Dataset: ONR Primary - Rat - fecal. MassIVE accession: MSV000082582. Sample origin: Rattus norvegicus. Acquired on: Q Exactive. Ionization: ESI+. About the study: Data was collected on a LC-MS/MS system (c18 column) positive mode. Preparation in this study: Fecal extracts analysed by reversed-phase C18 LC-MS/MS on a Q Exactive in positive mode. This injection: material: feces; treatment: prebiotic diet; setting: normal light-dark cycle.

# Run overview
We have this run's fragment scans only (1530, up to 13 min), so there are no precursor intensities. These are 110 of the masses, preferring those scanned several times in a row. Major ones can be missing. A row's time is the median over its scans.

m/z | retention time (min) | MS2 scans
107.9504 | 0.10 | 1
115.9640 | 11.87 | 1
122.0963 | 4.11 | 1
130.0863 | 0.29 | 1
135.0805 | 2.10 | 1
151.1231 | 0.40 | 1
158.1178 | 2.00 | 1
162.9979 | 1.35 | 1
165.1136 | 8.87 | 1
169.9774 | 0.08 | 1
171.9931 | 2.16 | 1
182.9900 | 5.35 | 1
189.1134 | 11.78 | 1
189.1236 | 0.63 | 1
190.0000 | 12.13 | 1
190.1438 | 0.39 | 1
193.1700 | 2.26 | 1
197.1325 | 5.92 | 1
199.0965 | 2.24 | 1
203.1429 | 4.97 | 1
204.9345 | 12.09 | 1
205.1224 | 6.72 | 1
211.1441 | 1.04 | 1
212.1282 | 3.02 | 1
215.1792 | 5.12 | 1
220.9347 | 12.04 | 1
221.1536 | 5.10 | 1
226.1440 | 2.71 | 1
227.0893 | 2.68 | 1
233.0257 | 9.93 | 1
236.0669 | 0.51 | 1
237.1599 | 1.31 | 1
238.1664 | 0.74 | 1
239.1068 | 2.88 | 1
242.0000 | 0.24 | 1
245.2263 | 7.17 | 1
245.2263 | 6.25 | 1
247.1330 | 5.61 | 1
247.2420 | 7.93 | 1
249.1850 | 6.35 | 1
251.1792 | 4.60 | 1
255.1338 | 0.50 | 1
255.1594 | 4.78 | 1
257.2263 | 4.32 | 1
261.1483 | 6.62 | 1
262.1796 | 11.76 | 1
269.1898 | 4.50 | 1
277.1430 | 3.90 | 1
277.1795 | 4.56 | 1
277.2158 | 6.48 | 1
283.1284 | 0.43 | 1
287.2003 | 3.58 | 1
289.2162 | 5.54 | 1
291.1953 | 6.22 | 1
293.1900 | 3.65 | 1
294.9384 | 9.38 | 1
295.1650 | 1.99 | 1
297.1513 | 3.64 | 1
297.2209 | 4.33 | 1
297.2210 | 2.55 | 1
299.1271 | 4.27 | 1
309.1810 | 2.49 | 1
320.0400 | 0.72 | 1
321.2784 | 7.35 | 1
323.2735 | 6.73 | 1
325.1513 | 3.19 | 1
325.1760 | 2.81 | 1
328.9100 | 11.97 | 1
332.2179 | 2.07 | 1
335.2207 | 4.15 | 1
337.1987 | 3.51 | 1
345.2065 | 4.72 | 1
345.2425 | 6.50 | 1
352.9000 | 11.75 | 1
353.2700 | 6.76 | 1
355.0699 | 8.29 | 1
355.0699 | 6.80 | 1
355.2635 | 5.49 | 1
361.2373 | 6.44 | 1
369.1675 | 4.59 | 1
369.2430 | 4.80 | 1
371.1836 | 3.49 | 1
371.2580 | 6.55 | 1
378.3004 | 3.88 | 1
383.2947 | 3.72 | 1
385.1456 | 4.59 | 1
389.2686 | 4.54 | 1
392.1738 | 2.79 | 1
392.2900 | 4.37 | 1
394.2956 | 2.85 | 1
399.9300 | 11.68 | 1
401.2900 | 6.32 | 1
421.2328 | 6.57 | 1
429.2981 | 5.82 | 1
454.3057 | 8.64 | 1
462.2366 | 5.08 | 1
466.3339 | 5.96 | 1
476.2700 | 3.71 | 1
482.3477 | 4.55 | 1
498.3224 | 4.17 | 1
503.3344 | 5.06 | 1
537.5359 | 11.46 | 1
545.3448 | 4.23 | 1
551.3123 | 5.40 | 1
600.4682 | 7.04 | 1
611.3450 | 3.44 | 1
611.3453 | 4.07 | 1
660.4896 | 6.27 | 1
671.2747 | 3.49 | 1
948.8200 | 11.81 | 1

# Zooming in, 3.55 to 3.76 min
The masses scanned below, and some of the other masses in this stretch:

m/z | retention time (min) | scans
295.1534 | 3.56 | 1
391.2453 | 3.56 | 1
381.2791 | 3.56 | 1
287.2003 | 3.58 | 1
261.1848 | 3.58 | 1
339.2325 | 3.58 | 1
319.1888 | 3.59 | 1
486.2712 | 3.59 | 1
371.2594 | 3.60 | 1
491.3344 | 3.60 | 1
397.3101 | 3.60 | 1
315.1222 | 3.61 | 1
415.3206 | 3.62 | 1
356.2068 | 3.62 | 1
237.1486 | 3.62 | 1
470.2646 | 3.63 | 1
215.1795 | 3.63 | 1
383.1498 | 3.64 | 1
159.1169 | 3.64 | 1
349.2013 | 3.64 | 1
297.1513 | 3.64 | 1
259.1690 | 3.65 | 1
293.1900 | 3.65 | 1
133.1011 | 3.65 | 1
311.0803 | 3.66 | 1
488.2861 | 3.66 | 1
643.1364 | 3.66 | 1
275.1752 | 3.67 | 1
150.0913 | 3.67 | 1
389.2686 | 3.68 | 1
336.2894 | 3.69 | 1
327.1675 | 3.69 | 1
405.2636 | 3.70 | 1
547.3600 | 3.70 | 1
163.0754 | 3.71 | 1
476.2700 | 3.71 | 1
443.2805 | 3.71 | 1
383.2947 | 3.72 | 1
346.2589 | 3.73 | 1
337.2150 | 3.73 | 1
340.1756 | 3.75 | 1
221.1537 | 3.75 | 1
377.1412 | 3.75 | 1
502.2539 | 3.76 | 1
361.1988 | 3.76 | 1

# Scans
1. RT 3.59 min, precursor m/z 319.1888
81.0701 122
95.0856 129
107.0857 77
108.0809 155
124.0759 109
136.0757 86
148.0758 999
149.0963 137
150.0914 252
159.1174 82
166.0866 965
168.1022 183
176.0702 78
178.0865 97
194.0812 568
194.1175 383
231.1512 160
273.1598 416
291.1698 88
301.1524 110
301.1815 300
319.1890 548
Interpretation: Small ions: 149.0963 C10H13O+, 124.0759 C7H10NO+, 108.0809 C7H10N+, 95.0856 C7H11+, 81.0701 C6H9+.

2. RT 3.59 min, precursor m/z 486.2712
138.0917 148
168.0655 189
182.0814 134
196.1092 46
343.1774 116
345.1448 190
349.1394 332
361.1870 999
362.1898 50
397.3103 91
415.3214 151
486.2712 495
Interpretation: Small ions: 168.0655 C8H10NO3+, 138.0917 C8H12NO+.

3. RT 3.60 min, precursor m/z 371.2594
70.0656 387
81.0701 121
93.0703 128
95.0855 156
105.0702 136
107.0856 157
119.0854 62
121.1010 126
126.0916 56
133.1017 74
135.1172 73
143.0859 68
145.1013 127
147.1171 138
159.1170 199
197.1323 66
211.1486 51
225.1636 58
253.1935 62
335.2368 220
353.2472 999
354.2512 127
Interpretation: Small ions: 159.1170 C12H15+, 147.1171 C11H15+, 107.0856 C8H11+, 95.0855 C7H11+, 70.0656 C4H8N+. Commonly read as 70.0656 (proline immonium), though other structures fit.

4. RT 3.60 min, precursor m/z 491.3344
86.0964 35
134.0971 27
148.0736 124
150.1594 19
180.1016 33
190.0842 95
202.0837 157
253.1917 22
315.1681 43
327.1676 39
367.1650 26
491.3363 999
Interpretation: Small ions: 134.0971 C9H12N+, 86.0964 C5H12N+. Commonly read as 86.0964 (leucine or isoleucine immonium), though other structures fit.

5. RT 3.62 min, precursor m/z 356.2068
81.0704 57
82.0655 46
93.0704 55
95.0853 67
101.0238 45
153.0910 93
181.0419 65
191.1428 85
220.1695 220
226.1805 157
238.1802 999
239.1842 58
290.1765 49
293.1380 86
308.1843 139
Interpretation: Fragment formulas: 238.1802 C14H24NO2+, 220.1695 C14H22NO+. Likely formula C18H29NO6 ([M+H]+, ion C18H30NO6+).

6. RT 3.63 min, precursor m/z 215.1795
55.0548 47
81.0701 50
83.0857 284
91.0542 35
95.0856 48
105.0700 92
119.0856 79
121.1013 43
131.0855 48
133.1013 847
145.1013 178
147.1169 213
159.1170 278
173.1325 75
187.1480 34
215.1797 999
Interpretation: Fragments: 159.1170 C12H15+, 147.1169 C11H15+, 133.1013 C10H13+, 83.0857 C6H11+. Composition C16H23+; not identified further.

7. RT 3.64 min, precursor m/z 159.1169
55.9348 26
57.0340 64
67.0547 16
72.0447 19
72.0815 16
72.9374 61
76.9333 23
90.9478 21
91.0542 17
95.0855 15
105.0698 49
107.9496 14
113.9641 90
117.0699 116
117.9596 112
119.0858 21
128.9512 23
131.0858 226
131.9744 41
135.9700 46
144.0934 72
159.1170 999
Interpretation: Precursor loses C2H4 to 131.0858, C3H6 to 117.0699. Composition C12H15+; not identified further. This scan alone may not settle the call.

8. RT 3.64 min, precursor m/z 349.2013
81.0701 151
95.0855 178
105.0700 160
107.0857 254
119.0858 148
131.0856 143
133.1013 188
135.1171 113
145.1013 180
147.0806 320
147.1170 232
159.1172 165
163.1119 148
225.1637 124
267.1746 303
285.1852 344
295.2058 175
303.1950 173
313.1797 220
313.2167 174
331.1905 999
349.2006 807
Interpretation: Assigned product ions: 331.1905 C20H27O4+, 285.1852 C19H25O2+, 267.1746 C19H23O+, 147.0806 C10H11O+. Likely formula C20H28O5 ([M+H]+, ion C20H29O5+).

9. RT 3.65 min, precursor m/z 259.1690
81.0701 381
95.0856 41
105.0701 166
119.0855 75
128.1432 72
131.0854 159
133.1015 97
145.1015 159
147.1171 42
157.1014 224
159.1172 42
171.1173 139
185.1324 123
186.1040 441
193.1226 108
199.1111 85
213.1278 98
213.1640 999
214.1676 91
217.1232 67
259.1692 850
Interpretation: Assigned ions: 213.1640 C16H21+, 81.0701 C6H9+. Likely formula C17H22O2 ([M+H]+, ion C17H23O2+).
Candidates for C17H22O2 [M+H]+, with the chance of each: C=C1CCC2C(OC(=O)C23CC3C)C2C(=C)CCC12 13% | C=C1CCC2C(=CCC)C(=O)OC2C2C(=C)CCC12 4% | other 83%

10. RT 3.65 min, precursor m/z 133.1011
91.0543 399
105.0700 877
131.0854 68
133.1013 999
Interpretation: Fragment formulas: 105.0700 C8H9+, 91.0543 C7H7+. Composition C10H13+; not identified further.

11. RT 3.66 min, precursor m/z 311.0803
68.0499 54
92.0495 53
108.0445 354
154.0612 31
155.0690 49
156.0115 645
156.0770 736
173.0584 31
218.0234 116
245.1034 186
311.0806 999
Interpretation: Assigned ions: 245.1034 C12H13N4O2+, 218.0234 C6H8N3O4S+, 156.0770 C6H10N3O2+, 156.0115 C6H6NO2S+, 108.0445 C6H6NO+, 92.0495 C6H6N+. Neutral formula C12H14N4O4S ([M+H]+); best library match Sulfadimethoxine, SMILES COc1cc(NS(=O)(=O)c2ccc(N)cc2)nc(OC)n1. Could also be Sulfadoxine (COc1ncnc(NS(=O)(=O)c2ccc(N)cc2)c1OC).

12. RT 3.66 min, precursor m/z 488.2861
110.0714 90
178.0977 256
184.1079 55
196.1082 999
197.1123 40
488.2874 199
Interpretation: Small ions: 110.0714 C5H8N3+. Tentative formulas, best first: C25H38N5O5+ 0.16.

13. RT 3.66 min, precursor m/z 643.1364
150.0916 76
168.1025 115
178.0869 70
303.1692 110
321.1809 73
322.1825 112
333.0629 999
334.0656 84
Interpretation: Appears at about the same time as scan 11, and the two masses fit one molecule, C12H14N4O4S, as [M+H]+ there and [2M+Na]+ here. [2M+Na]+ of C12H14N4O4S, probably Sulfadimethoxine, COc1cc(NS(=O)(=O)c2ccc(N)cc2)nc(OC)n1. This ion alone may not settle the call.

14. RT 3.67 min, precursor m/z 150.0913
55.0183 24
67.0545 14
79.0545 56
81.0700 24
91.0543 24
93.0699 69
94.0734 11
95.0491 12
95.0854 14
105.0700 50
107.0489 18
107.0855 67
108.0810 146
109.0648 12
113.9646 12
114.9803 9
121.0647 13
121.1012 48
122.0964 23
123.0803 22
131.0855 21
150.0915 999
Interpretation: Assigned ions: 108.0810 C7H10N+, 107.0855 C8H11+, 93.0699 C7H9+, 79.0545 C6H7+. Composition C9H12NO+; not identified further.

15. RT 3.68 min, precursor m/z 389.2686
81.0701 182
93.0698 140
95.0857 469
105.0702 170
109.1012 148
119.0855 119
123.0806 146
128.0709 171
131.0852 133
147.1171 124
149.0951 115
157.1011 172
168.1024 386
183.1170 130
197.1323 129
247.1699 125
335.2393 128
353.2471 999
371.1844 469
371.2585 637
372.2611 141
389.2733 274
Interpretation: Fragment formulas: 371.2585 C24H35O3+, 353.2471 C24H33O2+. Composition C24H37O4+; not identified further. Likely class: Steroids and steroid derivatives.

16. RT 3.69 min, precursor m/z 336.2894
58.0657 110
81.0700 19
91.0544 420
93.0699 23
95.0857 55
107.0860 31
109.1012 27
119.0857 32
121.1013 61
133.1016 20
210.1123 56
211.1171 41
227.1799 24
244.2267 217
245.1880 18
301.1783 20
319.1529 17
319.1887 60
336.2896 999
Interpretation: Assigned product ions: 244.2267 C14H30NO2+, 91.0544 C7H7+, 58.0657 C3H8N+. Likely formula C21H38NO2 ([M]+, ion C21H38NO2+).
Candidates for C21H38NO2 [M]+, with the chance of each: C[N+](C)(CCCCCCCCCCC(O)CO)Cc1ccccc1 (in silico) 21% | other 79%

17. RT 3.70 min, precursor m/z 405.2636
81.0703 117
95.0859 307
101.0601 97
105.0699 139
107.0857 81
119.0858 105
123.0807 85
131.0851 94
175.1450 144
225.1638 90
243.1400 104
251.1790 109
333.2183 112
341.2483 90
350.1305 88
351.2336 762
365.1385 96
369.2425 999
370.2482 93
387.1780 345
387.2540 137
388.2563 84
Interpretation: Precursor loses H2O to 387.2540, 2 H2O to 369.2425, 3 H2O to 351.2336. Fragment formulas: 387.2540 C24H35O4+, 369.2425 C24H33O3+, 351.2336 C24H31O2+, 105.0699 C8H9+, 95.0859 C7H11+, 81.0703 C6H9+. Likely formula C24H36O5 ([M+H]+, ion C24H37O5+).

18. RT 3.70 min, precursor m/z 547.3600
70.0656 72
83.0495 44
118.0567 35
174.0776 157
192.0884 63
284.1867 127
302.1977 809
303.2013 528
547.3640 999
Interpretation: Small ions: 174.0776 C8H8N5+, 83.0495 C5H7O+, 70.0656 C4H8N+.

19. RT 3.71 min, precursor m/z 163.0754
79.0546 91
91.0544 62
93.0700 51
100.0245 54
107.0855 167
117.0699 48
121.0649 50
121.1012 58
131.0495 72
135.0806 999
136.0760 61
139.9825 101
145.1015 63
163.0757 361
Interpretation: Peaks explained: 135.0806 C9H11O+, 131.0495 C9H7O+, 107.0855 C8H11+, 93.0700 C7H9+, 91.0544 C7H7+, 79.0546 C6H7+. Composition C10H11O2+; not identified further.

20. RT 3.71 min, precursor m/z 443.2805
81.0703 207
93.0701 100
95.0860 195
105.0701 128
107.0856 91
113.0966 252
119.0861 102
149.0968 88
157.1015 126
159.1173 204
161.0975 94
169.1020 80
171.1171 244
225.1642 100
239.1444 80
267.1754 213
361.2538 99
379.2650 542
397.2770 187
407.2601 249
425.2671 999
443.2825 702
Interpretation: Precursor loses 2 H2O to 407.2601, CH2O2 to 397.2770, CH2O2 + H2O to 379.2650. Small ions: 171.1171 C13H15+, 159.1173 C12H15+, 113.0966 C7H13O+, 95.0860 C7H11+, 81.0703 C6H9+.

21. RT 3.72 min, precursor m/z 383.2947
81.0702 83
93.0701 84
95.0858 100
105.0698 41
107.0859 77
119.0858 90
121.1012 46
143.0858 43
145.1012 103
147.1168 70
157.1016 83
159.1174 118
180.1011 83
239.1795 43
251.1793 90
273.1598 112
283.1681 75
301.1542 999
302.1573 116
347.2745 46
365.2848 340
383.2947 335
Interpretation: Precursor loses H2O to 365.2848. Assigned product ions: 365.2848 C26H37O+, 159.1174 C12H15+, 145.1012 C11H13+. Composition C26H39O2+; not identified further.

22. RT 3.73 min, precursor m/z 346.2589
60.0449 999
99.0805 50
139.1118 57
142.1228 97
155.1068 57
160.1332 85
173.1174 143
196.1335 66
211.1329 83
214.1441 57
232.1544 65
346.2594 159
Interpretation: Likely formula C18H35NO5 ([M+H]+, ion C18H36NO5+). This scan alone may not settle the call.

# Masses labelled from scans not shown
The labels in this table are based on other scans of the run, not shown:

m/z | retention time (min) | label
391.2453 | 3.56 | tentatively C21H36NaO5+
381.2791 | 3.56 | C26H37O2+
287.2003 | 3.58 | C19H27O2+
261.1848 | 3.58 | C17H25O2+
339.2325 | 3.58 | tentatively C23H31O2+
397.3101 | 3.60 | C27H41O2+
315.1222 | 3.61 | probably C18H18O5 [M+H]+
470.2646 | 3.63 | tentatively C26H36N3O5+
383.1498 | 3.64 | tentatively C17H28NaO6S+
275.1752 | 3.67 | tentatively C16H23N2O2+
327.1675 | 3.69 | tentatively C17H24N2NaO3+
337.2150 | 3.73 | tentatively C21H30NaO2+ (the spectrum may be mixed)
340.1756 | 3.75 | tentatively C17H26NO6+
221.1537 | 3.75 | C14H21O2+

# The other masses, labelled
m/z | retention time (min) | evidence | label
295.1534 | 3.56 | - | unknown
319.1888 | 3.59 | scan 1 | unknown
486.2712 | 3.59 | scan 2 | unknown
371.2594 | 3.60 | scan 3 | unknown
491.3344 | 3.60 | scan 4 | unknown
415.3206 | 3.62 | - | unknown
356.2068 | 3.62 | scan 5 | probably C18H29NO6 [M+H]+
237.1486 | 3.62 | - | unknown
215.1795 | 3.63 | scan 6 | C16H23+
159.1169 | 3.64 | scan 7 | probably C12H15+
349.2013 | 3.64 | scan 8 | probably C20H28O5 [M+H]+
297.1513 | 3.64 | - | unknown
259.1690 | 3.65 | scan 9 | probably C17H22O2 [M+H]+
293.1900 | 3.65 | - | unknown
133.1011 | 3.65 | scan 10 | C10H13+
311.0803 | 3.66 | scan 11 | putatively Sulfadimethoxine or an isomer, C12H14N4O4S [M+H]+, often an added standard
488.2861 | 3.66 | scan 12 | unknown
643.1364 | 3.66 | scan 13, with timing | probably [2M+Na]+ of the molecule that gives 311.0803 (putatively Sulfadimethoxine or an isomer), often an added standard
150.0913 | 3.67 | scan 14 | C9H12NO+
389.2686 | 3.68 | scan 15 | C24H37O4+
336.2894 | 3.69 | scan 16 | probably C21H38NO2 [M]+
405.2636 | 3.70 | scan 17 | probably C24H36O5 [M+H]+
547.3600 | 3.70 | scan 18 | unknown
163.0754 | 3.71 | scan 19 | C10H11O2+
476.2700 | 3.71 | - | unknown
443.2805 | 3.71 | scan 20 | unknown
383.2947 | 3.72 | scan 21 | probably C26H39O2+
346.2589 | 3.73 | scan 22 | probably C18H35NO5 [M+H]+
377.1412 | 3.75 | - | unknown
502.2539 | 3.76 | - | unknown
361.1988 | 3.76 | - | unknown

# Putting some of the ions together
- At 3.66 min, 2 masses probably come from one molecule, putatively Sulfadimethoxine or an isomer (C12H14N4O4S), often an added standard: 311.0803 [M+H]+ and 643.1364 [2M+Na]+.